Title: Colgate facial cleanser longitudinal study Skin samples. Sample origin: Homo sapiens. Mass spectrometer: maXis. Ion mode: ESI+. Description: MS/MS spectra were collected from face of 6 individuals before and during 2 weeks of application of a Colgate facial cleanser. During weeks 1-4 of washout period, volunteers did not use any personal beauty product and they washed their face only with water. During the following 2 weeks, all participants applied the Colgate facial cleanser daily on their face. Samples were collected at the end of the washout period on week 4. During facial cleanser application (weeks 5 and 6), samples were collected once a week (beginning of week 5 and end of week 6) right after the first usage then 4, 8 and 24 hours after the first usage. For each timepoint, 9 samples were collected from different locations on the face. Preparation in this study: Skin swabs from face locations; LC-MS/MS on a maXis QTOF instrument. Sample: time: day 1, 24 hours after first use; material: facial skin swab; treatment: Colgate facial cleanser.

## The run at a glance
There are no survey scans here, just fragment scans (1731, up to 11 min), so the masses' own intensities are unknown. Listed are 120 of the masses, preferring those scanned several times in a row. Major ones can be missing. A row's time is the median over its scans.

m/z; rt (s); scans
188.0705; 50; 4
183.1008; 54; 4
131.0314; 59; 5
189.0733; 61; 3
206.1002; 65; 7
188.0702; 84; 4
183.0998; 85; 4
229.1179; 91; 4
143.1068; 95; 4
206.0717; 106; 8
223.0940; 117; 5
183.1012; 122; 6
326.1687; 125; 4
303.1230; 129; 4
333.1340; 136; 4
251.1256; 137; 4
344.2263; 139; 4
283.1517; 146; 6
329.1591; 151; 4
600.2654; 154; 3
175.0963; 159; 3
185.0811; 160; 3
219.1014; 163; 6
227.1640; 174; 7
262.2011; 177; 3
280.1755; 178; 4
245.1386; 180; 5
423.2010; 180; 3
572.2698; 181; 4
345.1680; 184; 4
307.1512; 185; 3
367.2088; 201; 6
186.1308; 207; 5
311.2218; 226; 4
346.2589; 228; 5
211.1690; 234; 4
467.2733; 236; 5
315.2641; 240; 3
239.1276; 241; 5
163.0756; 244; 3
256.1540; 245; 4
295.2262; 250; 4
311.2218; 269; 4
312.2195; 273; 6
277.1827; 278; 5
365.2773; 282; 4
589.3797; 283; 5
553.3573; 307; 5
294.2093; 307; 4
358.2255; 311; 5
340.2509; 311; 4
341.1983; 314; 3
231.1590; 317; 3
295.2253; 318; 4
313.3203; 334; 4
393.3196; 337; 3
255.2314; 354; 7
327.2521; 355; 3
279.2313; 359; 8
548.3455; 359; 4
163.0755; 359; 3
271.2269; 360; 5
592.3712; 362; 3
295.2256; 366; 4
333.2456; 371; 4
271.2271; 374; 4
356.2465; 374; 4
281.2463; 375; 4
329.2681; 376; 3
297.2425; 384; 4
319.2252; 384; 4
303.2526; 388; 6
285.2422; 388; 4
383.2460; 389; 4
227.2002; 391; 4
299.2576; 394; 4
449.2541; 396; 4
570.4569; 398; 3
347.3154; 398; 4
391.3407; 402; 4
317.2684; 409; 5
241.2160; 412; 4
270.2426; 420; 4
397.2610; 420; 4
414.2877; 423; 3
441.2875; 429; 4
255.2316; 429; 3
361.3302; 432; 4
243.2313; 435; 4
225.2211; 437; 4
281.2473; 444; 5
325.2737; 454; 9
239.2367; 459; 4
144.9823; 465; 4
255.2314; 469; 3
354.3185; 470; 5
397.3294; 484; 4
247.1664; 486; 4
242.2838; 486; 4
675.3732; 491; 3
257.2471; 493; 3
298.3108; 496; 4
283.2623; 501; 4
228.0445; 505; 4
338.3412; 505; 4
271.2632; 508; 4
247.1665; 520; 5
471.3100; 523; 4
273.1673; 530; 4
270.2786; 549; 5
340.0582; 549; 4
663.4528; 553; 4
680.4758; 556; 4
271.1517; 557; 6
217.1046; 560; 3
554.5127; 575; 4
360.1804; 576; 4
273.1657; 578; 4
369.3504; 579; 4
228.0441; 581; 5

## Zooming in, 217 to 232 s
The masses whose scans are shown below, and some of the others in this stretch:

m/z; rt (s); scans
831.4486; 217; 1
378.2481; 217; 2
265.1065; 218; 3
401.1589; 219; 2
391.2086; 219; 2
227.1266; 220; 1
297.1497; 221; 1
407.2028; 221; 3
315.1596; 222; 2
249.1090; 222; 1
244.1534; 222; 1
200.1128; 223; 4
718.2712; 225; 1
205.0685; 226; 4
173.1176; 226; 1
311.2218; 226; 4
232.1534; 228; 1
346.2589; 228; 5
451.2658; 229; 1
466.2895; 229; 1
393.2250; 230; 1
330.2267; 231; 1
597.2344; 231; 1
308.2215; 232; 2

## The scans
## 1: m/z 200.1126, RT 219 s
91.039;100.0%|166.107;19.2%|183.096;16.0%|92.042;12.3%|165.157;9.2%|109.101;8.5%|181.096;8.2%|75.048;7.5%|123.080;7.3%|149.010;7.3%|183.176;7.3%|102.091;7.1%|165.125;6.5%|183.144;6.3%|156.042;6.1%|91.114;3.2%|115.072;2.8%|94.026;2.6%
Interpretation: Likely formula C6H14O6 ([M+NH4]+, ion C6H18NO6+). A better scan would help confirm this. (p = 0.86).
Candidates for C6H14O6 [M+NH4]+, with the chance of each: 2-hydroperoxy-2-(2-hydroperoxypropan-2-ylperoxy)propane, CC(C)(OO)OOC(C)(C)OO: 0.13 | 1-hydroperoxy-1-(1-hydroperoxypropylperoxy)propane, CCC(OO)OOC(CC)OO: 0.06 | dimethoxymethylperoxy(dimethoxy)methane, COC(OC)OOC(OC)OC: 0.05 | none of these: 0.76

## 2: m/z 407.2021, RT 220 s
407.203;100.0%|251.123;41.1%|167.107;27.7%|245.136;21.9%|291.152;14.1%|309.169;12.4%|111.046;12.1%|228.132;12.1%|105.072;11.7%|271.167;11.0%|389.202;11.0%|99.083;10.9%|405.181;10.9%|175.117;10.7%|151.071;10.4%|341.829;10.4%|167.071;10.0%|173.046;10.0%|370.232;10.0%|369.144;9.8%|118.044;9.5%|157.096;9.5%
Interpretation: Ion formula probably C22H31O7+. A better scan would help confirm this. Much of the strong signal is not assigned to this ion.

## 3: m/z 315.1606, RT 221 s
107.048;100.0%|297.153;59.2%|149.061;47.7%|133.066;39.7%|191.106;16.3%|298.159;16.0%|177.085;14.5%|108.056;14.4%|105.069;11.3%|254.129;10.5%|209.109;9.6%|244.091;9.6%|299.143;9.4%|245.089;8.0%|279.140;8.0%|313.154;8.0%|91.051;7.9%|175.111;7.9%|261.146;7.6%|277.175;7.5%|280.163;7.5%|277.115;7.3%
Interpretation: Likely formula C19H22O4 ([M+H]+, ion C19H23O4+). (p = 0.80)

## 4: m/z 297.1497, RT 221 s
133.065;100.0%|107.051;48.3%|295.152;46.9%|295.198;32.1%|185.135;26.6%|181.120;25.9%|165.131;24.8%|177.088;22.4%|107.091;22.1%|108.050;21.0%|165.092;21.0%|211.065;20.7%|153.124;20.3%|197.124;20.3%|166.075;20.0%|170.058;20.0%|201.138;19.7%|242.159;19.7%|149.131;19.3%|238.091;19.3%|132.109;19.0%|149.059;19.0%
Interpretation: Ion formula probably C19H21O3+. A better scan would help confirm this. Much of the strong signal is not assigned to this ion.

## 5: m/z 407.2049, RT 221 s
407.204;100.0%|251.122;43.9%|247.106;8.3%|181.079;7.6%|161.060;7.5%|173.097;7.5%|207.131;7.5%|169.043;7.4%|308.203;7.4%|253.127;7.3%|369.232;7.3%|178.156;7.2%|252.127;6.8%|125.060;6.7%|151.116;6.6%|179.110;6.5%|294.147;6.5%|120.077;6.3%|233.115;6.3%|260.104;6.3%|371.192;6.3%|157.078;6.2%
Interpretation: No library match. No confident formula.

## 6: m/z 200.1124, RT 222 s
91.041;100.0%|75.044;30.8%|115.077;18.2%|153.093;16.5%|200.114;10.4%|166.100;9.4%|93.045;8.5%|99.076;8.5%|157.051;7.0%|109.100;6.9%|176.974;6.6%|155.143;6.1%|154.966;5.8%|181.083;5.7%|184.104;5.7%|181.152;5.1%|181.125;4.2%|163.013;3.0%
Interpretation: Ion formula C6H18NO6+; adduct and structure open. A better scan would help confirm this. (p = 0.95)

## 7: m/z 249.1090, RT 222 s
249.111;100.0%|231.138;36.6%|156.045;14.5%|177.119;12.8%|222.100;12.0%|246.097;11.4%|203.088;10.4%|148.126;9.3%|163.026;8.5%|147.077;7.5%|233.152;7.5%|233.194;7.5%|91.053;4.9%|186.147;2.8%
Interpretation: Ion formula probably C12H18NaO4+. A better scan would help confirm this.

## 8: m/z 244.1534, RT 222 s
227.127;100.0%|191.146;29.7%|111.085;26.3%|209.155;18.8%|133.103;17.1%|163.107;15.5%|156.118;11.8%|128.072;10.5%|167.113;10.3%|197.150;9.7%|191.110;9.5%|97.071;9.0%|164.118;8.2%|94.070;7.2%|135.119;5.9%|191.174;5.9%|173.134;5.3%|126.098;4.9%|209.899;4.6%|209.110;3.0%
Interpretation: Ion formula probably C12H22NO4+.

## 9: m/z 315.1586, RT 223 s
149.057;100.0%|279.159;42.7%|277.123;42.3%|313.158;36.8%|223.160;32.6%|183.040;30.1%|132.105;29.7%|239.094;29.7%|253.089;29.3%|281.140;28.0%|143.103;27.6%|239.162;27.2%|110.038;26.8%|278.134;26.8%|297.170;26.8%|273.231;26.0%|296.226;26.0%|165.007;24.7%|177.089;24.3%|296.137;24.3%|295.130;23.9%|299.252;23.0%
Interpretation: Ion formula probably C19H23O4+. Much of the strong signal is not assigned to this ion.

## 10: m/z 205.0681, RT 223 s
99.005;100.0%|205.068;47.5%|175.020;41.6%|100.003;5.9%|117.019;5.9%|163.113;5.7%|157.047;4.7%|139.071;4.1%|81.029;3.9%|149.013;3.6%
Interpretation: Ion formula probably C6H14NaO6+. Another ion of the same compound would help confirm this. (p = 0.65)

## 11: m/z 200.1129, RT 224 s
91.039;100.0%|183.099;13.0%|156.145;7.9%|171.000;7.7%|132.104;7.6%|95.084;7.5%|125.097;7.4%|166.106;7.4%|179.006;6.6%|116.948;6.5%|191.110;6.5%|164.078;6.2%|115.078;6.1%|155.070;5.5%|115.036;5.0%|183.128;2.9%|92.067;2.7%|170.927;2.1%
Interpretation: Likely formula C6H14O6 ([M+NH4]+, ion C6H18NO6+). A better scan would help confirm this. (p = 0.91)

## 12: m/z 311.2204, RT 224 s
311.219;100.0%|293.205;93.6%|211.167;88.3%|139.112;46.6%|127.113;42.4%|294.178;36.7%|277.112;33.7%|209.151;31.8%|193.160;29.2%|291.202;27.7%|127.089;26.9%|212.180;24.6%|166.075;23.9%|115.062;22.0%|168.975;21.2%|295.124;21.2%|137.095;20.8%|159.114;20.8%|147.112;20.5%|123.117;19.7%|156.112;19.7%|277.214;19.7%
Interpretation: Ion formula C18H31O4+; adduct and structure open. A better scan would help confirm this. Much of the strong signal is not assigned to this ion.

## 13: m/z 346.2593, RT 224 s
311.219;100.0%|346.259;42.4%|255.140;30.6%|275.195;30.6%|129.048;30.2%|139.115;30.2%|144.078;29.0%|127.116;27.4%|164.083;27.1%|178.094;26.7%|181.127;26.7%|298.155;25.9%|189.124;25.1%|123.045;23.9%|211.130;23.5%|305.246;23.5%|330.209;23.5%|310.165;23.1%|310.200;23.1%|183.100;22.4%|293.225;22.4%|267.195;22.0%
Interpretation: Ion formula probably C18H36NO5+. A better scan would help confirm this. Much of the strong signal is not assigned to this ion.

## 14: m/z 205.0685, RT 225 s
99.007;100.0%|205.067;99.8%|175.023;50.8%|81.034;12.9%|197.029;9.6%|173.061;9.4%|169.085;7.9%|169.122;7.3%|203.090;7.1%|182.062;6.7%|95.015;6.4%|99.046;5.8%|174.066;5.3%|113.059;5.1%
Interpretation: Ion formula probably C6H14NaO6+. Another ion of the same compound would help confirm this. (p = 0.67)

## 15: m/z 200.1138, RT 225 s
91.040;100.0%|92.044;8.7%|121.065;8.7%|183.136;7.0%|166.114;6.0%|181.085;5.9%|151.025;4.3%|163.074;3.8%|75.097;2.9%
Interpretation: Ion formula C6H18NO6+; adduct and structure open. A better scan would help confirm this. (p = 0.94)

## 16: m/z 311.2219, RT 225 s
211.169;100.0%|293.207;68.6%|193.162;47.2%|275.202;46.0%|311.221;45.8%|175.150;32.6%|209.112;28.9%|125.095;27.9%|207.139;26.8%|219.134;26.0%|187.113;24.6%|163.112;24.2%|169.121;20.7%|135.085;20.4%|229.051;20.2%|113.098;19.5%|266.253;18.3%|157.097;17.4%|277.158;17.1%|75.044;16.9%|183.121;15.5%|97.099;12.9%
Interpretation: Likely formula C18H30O4 ([M+H]+, ion C18H31O4+).

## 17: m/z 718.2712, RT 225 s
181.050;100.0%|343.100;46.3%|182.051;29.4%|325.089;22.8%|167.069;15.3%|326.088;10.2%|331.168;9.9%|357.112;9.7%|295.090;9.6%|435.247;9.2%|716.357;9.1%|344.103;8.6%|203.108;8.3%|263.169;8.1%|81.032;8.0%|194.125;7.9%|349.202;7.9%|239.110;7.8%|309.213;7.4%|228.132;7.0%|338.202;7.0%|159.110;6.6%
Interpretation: Ion formula probably C35H44NO15+. Another ion of the same compound would help confirm this. (p = 0.64)

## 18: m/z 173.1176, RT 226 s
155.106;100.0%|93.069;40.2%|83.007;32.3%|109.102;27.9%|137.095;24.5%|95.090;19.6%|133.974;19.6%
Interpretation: Likely formula C9H16O3 ([M+H]+, ion C9H17O3+). (p = 0.86).
Candidates for C9H16O3 [M+H]+, with the chance of each: FA 9:1+1O, O=CCCCCCCCC(=O)O: 0.28 | 8-oxo-nonanoic acid, CC(=O)CCCCCCC(=O)O: 0.04 | 6-[(1R)-1-hydroxybutyl]oxan-2-one, CCCC(O)C1CCCC(=O)O1: 0.03 | none of these: 0.65

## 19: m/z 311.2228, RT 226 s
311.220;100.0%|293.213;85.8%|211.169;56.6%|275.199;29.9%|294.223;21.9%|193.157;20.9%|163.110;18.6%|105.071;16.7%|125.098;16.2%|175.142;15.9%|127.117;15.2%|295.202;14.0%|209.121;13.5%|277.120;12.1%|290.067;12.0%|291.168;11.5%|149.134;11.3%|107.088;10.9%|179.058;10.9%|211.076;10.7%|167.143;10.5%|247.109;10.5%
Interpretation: Ion formula probably C18H31O4+.

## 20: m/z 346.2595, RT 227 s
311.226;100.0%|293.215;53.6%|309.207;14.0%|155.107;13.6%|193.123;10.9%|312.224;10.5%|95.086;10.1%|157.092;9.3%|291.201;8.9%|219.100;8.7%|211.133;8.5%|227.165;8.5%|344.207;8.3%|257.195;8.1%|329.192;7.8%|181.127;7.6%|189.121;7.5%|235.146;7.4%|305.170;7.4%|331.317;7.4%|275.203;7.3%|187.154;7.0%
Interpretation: Ion formula C18H36NO5+; adduct and structure open. A better scan would help confirm this.

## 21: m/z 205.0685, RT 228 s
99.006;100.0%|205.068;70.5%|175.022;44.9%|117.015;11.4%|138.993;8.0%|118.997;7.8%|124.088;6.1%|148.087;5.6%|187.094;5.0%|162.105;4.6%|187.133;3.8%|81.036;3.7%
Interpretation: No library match. Candidate ion formulas, none certain: C6H14NaO6+, score 0.15.

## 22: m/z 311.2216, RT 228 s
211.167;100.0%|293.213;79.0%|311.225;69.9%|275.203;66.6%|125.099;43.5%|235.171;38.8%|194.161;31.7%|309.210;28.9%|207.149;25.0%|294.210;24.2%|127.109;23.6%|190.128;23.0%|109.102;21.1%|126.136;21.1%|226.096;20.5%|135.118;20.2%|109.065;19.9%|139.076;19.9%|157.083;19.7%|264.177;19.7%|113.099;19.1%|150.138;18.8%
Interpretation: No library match. No confident formula. Small ions: 139.076 C8H11O2+, 109.102 C8H13+, 109.065 C7H9O+.

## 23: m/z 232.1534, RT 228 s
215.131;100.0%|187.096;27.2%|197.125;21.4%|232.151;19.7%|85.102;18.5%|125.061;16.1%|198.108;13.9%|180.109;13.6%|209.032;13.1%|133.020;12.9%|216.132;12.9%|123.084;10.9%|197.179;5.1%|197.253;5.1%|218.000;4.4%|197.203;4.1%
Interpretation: Ion formula C11H22NO4+; adduct and structure open. A better scan would help confirm this.

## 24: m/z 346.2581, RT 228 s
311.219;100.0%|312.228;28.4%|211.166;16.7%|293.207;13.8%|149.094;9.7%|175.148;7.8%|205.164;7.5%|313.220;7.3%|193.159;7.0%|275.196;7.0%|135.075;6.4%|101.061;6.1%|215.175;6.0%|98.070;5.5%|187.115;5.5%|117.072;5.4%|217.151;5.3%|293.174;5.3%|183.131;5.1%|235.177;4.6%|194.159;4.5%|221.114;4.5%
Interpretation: Ion formula C18H36NO5+; adduct and structure open. A better scan would help confirm this. (p = 0.93)

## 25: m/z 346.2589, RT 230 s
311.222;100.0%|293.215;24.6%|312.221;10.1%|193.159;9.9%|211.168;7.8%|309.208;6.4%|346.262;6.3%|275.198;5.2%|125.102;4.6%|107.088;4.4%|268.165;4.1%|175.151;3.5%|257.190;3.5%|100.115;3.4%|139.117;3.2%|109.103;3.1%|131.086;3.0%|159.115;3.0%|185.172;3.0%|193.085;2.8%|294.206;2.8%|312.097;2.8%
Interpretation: Ion formula C18H36NO5+; adduct and structure open. A better scan would help confirm this. (p = 0.93)

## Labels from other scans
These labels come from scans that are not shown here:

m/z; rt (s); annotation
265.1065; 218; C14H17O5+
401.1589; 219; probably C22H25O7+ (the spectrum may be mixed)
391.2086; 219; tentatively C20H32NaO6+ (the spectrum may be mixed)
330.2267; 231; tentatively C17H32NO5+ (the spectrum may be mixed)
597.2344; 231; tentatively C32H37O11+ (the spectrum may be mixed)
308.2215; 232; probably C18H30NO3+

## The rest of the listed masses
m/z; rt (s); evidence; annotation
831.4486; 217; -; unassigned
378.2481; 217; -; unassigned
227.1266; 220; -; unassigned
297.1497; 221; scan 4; tentatively C19H21O3+ (the spectrum may be mixed)
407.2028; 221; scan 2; tentatively C22H31O7+ (the spectrum may be mixed)
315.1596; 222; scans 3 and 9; probably C19H22O4 [M+H]+
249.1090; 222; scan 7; tentatively C12H18NaO4+
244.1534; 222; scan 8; tentatively C12H22NO4+
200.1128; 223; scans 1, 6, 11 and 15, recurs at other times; probably C6H14O6 [M+NH4]+ (perhaps background, or a peak's tail)
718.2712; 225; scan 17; tentatively C35H44NO15+
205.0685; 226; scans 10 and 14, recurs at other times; tentatively C6H14NaO6+ (perhaps background, or a peak's tail)
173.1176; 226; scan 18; probably C9H16O3 [M+H]+
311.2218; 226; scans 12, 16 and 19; probably C18H30O4 [M+H]+
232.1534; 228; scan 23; probably C11H22NO4+
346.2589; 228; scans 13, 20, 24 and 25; tentatively C18H36NO5+ (the spectrum may be mixed)
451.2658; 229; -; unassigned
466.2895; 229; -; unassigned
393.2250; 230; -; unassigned